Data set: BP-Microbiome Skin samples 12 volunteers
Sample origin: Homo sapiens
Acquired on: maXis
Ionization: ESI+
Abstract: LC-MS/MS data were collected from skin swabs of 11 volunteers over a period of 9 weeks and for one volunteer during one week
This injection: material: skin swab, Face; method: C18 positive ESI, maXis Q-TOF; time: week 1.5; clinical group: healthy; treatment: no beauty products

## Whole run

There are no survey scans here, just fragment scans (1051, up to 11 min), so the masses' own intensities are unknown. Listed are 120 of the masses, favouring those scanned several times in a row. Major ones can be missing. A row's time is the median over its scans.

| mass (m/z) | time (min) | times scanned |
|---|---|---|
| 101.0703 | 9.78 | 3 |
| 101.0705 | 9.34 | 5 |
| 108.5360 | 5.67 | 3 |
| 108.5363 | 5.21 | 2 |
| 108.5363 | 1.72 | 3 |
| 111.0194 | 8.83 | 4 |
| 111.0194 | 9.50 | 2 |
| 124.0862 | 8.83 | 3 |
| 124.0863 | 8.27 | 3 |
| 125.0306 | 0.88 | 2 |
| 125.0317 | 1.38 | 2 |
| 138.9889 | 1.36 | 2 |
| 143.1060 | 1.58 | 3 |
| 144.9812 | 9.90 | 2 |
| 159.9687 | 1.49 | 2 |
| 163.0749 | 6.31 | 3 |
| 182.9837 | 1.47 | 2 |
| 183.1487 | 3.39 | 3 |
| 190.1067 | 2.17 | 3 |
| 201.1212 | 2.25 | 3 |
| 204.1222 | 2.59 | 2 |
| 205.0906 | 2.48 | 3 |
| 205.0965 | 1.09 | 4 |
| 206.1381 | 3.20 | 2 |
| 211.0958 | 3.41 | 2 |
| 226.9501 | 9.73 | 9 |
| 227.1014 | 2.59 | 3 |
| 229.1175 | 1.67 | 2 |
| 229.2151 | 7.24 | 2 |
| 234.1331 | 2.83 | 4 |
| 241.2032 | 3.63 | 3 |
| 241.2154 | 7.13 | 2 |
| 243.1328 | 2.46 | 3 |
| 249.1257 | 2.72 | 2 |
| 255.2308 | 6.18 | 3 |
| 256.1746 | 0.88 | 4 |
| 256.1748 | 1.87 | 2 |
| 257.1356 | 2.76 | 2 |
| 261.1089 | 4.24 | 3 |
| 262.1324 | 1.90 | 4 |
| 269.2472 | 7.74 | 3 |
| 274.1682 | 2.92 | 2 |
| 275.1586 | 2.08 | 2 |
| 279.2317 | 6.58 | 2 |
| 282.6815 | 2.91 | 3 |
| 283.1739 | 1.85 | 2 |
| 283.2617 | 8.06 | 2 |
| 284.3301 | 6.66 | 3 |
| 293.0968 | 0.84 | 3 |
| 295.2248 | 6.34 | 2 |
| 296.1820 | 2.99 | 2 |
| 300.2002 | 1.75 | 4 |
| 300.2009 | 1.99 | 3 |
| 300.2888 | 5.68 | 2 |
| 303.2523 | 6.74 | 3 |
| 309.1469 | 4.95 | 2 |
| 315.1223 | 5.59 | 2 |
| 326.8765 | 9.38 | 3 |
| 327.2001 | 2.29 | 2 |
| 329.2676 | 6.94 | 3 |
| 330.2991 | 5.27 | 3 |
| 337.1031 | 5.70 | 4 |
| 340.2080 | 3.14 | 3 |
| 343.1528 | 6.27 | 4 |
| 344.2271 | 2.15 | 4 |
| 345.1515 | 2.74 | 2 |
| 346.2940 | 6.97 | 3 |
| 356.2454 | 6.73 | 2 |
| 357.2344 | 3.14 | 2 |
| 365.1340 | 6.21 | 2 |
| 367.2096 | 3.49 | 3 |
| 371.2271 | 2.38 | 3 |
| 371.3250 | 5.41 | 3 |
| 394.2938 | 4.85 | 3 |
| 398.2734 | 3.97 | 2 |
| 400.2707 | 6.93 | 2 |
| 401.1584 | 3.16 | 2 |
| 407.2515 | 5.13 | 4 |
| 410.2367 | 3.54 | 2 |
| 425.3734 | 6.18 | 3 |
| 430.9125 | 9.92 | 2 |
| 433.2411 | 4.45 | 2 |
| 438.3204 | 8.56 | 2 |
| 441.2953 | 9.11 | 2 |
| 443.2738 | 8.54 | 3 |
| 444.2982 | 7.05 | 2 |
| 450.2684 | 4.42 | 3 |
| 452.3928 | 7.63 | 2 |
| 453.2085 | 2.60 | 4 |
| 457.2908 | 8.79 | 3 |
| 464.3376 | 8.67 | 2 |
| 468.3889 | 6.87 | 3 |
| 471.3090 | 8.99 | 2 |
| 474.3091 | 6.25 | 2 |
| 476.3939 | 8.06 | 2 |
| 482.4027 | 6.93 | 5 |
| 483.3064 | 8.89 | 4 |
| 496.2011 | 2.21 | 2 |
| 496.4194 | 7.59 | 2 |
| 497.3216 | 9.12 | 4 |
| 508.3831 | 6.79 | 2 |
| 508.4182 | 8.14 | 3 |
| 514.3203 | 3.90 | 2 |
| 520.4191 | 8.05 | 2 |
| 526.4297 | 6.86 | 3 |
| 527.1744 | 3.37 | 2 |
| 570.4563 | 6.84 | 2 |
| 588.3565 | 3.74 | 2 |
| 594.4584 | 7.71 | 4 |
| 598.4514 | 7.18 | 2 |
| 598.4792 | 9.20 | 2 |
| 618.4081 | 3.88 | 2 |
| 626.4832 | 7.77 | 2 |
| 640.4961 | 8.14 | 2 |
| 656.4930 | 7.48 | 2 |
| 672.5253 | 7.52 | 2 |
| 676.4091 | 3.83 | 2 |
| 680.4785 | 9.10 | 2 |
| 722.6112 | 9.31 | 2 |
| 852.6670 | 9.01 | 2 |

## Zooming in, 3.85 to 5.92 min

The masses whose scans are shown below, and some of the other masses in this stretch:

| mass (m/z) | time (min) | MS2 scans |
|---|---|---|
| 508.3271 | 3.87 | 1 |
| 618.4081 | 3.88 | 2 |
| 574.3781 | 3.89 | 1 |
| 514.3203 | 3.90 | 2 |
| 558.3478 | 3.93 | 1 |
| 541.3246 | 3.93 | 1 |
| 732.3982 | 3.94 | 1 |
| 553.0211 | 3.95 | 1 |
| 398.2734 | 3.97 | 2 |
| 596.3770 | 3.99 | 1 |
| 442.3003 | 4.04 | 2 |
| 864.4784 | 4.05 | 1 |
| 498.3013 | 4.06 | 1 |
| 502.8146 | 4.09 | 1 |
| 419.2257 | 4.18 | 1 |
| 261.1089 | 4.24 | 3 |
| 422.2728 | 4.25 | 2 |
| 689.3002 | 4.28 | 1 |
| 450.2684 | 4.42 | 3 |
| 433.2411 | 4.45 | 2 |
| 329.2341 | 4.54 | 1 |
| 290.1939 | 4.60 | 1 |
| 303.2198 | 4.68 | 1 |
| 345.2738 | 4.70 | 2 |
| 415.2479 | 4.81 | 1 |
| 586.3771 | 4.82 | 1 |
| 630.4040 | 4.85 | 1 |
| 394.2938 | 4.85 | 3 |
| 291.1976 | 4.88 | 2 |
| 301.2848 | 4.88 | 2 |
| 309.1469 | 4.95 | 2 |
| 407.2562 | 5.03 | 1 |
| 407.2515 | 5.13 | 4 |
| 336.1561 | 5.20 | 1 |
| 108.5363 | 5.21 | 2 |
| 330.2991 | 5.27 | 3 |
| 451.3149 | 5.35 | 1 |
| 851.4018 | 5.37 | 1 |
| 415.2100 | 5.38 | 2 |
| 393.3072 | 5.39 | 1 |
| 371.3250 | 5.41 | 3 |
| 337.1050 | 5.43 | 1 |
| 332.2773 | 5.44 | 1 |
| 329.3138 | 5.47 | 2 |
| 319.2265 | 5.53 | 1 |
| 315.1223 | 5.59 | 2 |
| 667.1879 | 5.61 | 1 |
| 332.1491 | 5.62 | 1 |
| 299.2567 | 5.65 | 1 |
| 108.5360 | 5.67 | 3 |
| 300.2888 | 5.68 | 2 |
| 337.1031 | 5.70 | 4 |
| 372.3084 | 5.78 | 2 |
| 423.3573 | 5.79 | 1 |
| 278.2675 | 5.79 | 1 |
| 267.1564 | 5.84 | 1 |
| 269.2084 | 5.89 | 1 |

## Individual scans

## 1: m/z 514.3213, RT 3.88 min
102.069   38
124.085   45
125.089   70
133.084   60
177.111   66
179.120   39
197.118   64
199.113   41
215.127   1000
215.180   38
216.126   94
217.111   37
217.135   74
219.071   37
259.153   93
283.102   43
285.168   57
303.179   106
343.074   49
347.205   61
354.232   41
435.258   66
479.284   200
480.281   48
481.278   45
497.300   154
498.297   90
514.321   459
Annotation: Likely formula C23H44O11 ([M+NH4]+, ion C23H48NO11+). (p = 0.88).
Peaks: m/z 177.111 C8H17O4+; m/z 197.118 C11H17O3+; m/z 199.113 C14H15O+; m/z 215.127 C11H19O4+; m/z 259.153 C13H23O5+; m/z 283.102 C10H19O9+; m/z 435.258 C21H39O9+; m/z 479.284 C23H43O10+ loss of H2O + NH3; m/z 480.281 C22H42NO10+; m/z 497.300 C23H45O11+ loss of NH3; m/z 514.321 precursor
Possible structures for C23H44O11 [M+NH4]+ (probability): O=C(O)CCCCCCCC(=O)OCCOCCOCCOCCOCCOCCOCCO (in silico) (0.20); other (0.80)

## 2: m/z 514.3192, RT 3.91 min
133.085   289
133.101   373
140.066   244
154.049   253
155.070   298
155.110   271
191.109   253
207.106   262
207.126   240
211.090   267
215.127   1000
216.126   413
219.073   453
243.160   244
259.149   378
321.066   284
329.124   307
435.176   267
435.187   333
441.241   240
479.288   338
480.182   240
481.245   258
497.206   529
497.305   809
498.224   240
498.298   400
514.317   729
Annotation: The ion is C23H48NO11+. A better scan would help confirm this.

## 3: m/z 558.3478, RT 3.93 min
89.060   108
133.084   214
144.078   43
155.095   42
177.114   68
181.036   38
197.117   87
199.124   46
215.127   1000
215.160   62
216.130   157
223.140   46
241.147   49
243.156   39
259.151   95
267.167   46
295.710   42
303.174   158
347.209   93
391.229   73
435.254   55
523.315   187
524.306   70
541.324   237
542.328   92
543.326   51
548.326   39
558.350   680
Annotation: Likely formula C25H48O12 ([M+NH4]+, ion C25H52NO12+). (p = 0.94).
Peaks: m/z 89.060 C4H9O2+; m/z 133.084 C6H13O3+; m/z 197.117 C11H17O3+; m/z 215.127 C11H19O4+; m/z 303.174 C22H23O+; m/z 523.315 C25H47O11+ loss of H2O + NH3; m/z 524.306 C24H46NO11+; m/z 541.324 C25H49O12+ loss of NH3; m/z 558.350 precursor
Possible structures for C25H48O12 [M+NH4]+ (probability): O=C(O)CCCCCCCC(=O)OCCOCCOCCOCCOCCOCCOCCOCCO (in silico) (0.15); O=C(CCCCCCCC(=O)OCCOCCOCCOCCO)OCCOCCOCCOCCO (in silico) (0.06); other (0.79)

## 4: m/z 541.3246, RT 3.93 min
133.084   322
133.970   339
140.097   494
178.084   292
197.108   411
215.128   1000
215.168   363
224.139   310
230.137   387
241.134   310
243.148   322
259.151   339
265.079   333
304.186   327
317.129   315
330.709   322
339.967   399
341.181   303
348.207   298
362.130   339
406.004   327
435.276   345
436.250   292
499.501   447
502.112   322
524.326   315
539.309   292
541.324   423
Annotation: Elutes with scan 3, and together they fit one molecule, C25H48O12, as [M+NH4]+ there and [M+H]+ here. That would make the ion C25H49O12+.

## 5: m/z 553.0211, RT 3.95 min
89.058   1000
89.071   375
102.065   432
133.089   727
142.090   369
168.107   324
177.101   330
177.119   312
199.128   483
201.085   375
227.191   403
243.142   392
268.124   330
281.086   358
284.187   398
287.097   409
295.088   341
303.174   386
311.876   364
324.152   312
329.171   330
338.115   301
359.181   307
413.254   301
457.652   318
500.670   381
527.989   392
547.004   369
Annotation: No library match. No confident formula. Fragments with one fitting formula: 89.071 C3H9N2O+, 89.058 C4H9O2+. Often a marker: 89.058 (polyethylene glycol unit); isomers are possible.

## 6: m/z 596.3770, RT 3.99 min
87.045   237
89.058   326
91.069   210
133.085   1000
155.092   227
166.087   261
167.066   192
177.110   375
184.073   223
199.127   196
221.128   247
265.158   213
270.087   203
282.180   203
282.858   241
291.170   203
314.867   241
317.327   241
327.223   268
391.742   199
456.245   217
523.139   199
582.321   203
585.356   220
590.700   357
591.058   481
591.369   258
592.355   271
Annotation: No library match. No confident formula. Fragments with one fitting formula: 89.058 C4H9O2+, 87.045 C4H7O2+. Often a marker: 89.058 (polyethylene glycol unit); isomers are possible.

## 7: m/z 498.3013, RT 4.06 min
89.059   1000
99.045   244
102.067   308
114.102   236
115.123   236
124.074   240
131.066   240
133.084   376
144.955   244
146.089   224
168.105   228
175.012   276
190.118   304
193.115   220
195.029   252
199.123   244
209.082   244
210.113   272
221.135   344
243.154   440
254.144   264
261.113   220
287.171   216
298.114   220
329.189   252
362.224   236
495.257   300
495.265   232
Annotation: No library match. No confident formula. Fragments with one fitting formula: 115.123 C6H15N2+, 114.102 C5H12N3+, 99.045 C5H7O2+, 89.059 C4H9O2+. Often a marker: 89.059 (polyethylene glycol unit); isomers are possible.

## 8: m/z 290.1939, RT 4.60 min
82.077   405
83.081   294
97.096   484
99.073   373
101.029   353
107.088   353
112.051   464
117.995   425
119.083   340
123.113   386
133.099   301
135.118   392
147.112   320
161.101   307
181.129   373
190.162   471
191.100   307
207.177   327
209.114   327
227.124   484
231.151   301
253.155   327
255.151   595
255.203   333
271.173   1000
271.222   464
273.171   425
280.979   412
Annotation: Best ion formula, uncertain: C14H28NO5+. A better scan would help confirm this. Much of the strong signal is not assigned to this ion.

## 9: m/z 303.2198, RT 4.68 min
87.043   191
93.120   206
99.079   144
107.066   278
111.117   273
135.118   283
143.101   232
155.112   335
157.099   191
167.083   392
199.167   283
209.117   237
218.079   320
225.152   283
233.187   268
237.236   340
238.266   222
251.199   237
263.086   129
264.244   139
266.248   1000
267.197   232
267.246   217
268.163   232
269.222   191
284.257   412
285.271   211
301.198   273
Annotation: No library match. No confident formula. Neutral losses: 2 H2O to 267.197. Fragments with one fitting formula: 111.117 C8H15+, 87.043 C4H7O2+.

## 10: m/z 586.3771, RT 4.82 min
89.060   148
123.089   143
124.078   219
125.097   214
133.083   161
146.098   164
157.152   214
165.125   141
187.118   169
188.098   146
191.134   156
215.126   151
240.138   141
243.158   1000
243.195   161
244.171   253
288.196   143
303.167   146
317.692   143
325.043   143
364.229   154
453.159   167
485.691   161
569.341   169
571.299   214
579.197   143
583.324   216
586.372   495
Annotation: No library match. No confident formula. Fragments with one fitting formula: 125.097 C8H13O+, 89.060 C4H9O2+.

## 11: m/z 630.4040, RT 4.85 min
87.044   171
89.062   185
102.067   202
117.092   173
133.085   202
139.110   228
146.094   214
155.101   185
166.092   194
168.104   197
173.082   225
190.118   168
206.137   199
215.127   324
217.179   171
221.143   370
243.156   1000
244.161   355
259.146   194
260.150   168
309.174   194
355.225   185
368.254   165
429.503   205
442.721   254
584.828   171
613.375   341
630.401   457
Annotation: Best ion formula, uncertain: C29H60NO13+. This spectrum alone may not be enough to confirm it.

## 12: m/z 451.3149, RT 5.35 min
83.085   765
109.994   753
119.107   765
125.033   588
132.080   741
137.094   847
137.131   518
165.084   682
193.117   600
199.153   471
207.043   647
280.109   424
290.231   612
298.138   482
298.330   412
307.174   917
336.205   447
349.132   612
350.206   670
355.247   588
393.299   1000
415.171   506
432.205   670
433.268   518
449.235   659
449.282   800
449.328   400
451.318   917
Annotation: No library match. No confident formula. Fragments with one fitting formula: 119.107 C6H15O2+, 83.085 C6H11+.

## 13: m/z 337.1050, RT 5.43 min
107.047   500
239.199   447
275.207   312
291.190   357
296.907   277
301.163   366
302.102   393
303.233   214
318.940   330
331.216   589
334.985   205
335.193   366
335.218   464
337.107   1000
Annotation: Best ion formula, uncertain: C18H18NaO5+. Another ion of the same compound would help confirm this. Much of the strong signal is not assigned to this ion.

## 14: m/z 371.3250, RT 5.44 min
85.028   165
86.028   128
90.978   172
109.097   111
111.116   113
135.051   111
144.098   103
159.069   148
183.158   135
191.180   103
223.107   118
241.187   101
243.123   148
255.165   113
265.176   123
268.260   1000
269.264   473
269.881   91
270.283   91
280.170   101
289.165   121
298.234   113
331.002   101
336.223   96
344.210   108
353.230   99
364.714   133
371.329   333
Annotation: Best ion formula, uncertain: C21H43N2O3+. A better scan would help confirm this. Much of the strong signal is not assigned to this ion.

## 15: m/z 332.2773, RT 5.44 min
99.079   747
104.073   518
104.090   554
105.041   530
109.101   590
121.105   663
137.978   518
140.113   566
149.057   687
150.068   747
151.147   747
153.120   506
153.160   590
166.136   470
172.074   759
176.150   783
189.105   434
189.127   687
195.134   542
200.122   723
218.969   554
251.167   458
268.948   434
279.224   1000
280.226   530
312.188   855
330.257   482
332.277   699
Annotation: Best ion formula, uncertain: C18H38NO4+. A better scan would help confirm this. Much of the strong signal is not assigned to this ion.

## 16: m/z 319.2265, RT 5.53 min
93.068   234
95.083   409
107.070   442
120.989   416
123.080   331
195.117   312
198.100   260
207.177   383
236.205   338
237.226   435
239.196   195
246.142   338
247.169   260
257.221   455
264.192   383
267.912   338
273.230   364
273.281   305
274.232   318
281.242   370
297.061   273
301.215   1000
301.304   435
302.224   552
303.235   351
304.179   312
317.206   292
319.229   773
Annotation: Best ion formula, uncertain: C20H31O3+. Much of the strong signal is not assigned to this ion.

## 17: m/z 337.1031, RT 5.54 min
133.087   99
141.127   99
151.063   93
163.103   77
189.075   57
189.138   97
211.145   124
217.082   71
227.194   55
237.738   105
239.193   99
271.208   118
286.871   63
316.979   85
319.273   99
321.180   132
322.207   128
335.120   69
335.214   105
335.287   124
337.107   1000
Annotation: The ion is C18H18NaO5+. Another ion of the same compound would help confirm this.

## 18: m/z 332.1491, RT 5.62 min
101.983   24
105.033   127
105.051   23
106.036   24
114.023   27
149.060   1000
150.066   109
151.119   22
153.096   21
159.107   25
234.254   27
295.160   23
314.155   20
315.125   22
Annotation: Likely Diethylene glycol dibenzoate, O=C(OCCOCCOC(=O)c1ccccc1)c1ccccc1 (C18H18O5, [M+NH4]+). A better scan would help confirm this. (p = 0.73).
Peaks: m/z 105.033 C7H5O+ benzoyl; m/z 149.060 C9H9O2+
Possible structures for C18H18O5 [M+NH4]+ (probability): Diethylene glycol dibenzoate, O=C(OCCOCCOC(=O)c1ccccc1)c1ccccc1 (0.73); other (0.27)

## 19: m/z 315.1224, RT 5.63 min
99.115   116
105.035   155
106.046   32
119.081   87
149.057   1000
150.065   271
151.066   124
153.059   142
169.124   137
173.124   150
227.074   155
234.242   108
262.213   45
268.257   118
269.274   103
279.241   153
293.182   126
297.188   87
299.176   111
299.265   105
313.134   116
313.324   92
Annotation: Comes out with scan 18, and the two masses fit one molecule, C18H18O5, as [M+NH4]+ there and [M+H]+ here. So this ion is probably C18H19O5+.

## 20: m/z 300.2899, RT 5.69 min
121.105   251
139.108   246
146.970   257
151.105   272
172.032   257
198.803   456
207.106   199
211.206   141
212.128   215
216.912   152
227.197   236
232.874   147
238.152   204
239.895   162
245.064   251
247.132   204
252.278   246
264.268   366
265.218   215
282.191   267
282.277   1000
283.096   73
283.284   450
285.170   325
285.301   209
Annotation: The ion is C18H38NO2+. Much of the strong signal is not assigned to this ion.

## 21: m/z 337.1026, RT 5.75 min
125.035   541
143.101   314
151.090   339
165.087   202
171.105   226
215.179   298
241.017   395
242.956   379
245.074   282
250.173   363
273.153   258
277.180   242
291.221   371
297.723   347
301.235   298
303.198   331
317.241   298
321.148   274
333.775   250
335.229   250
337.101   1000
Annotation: Elutes with scan 18, and together they fit one molecule, C18H18O5, as [M+NH4]+ there and [M+Na]+ here. So this ion is probably C18H18NaO5+.

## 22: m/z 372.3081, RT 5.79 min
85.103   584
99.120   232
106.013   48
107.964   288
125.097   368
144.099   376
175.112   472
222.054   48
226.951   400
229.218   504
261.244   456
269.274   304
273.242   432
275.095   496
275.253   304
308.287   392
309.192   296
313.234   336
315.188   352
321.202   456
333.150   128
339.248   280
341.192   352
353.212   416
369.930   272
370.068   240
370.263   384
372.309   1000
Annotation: Best ion formula, uncertain: C21H42NO4+. A better scan would help confirm this. Much of the strong signal is not assigned to this ion.

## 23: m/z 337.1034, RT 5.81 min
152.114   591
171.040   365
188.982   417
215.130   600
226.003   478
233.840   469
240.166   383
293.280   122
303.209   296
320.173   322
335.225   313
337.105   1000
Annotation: Appears at about the same time as scan 18, and the two masses fit one molecule, C18H18O5, as [M+NH4]+ there and [M+Na]+ here. So this ion is probably C18H18NaO5+.

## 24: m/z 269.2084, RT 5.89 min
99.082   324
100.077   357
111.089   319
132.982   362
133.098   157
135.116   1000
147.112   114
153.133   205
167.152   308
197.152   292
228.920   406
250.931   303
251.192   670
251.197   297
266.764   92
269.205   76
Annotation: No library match. No confident formula. Neutral losses: H2O to 251.197.

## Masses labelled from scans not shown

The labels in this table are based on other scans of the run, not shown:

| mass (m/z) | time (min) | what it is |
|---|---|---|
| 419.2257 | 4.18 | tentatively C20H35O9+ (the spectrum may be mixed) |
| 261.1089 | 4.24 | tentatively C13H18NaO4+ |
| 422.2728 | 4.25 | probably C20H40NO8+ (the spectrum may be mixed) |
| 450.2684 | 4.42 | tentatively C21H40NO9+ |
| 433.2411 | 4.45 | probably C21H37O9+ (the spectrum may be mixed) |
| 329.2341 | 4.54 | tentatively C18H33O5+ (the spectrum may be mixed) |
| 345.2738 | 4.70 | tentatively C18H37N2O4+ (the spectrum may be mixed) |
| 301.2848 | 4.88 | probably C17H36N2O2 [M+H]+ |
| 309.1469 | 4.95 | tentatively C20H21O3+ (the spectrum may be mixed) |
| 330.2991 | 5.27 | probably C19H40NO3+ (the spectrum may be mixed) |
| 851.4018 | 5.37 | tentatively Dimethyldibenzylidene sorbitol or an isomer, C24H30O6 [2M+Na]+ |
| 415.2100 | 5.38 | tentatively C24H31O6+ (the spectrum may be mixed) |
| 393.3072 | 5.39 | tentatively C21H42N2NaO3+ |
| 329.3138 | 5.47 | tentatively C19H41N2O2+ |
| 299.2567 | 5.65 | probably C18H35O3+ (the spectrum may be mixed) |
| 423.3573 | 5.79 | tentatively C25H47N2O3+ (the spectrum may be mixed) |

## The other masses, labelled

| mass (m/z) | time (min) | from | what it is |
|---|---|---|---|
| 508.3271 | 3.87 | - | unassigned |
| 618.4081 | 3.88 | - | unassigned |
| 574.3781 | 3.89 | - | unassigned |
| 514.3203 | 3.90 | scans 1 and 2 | probably C23H44O11 [M+NH4]+ |
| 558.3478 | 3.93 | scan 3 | probably C25H48O12 [M+NH4]+ |
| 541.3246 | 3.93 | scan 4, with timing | probably [M+H]+ of the molecule that gives 558.3478 (C25H48O12) |
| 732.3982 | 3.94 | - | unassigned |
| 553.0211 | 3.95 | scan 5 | unassigned |
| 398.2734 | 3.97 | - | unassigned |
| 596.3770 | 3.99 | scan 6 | unassigned |
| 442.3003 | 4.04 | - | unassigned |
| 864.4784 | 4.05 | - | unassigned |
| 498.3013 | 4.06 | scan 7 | unassigned |
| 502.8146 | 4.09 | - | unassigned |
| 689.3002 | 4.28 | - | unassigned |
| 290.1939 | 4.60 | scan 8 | tentatively C14H28NO5+ (the spectrum may be mixed) |
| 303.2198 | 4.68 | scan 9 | unassigned |
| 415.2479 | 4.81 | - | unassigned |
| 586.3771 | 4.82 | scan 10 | unassigned |
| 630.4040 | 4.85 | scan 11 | tentatively C29H60NO13+ |
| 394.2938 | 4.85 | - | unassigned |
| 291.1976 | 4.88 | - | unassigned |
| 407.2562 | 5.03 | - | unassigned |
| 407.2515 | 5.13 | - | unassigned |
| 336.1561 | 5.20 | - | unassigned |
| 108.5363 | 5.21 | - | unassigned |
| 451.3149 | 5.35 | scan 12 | unassigned |
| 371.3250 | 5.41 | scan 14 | tentatively C21H43N2O3+ (the spectrum may be mixed) |
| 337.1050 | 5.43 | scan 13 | tentatively C18H18NaO5+ (the spectrum may be mixed) |
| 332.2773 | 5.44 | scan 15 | tentatively C18H38NO4+ (the spectrum may be mixed) |
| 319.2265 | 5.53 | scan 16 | tentatively C20H31O3+ (the spectrum may be mixed) |
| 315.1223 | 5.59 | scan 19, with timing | probably [M+H]+ of the molecule that gives 332.1491 (likely Diethylene glycol dibenzoate), usually a lab contaminant |
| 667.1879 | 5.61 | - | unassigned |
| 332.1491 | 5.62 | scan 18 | likely Diethylene glycol dibenzoate, C18H18O5 [M+NH4]+, usually a lab contaminant |
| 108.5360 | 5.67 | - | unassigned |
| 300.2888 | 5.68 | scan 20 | probably C18H38NO2+ (the spectrum may be mixed) |
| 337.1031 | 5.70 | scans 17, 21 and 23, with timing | probably [M+Na]+ of the molecule that gives 332.1491 (likely Diethylene glycol dibenzoate), usually a lab contaminant |
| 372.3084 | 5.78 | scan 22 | tentatively C21H42NO4+ (the spectrum may be mixed) |
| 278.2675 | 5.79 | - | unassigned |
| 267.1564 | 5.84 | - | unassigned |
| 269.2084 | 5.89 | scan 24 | unassigned |

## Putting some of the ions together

- At 3.93 min, 2 masses probably come from one molecule, C25H48O12: 558.3478 [M+NH4]+ and 541.3246 [M+H]+.
- At 5.62 min, 3 masses probably come from one molecule, likely Diethylene glycol dibenzoate (C18H18O5), usually a lab contaminant: 332.1491 [M+NH4]+, 315.1223 [M+H]+ and 337.1031 [M+Na]+.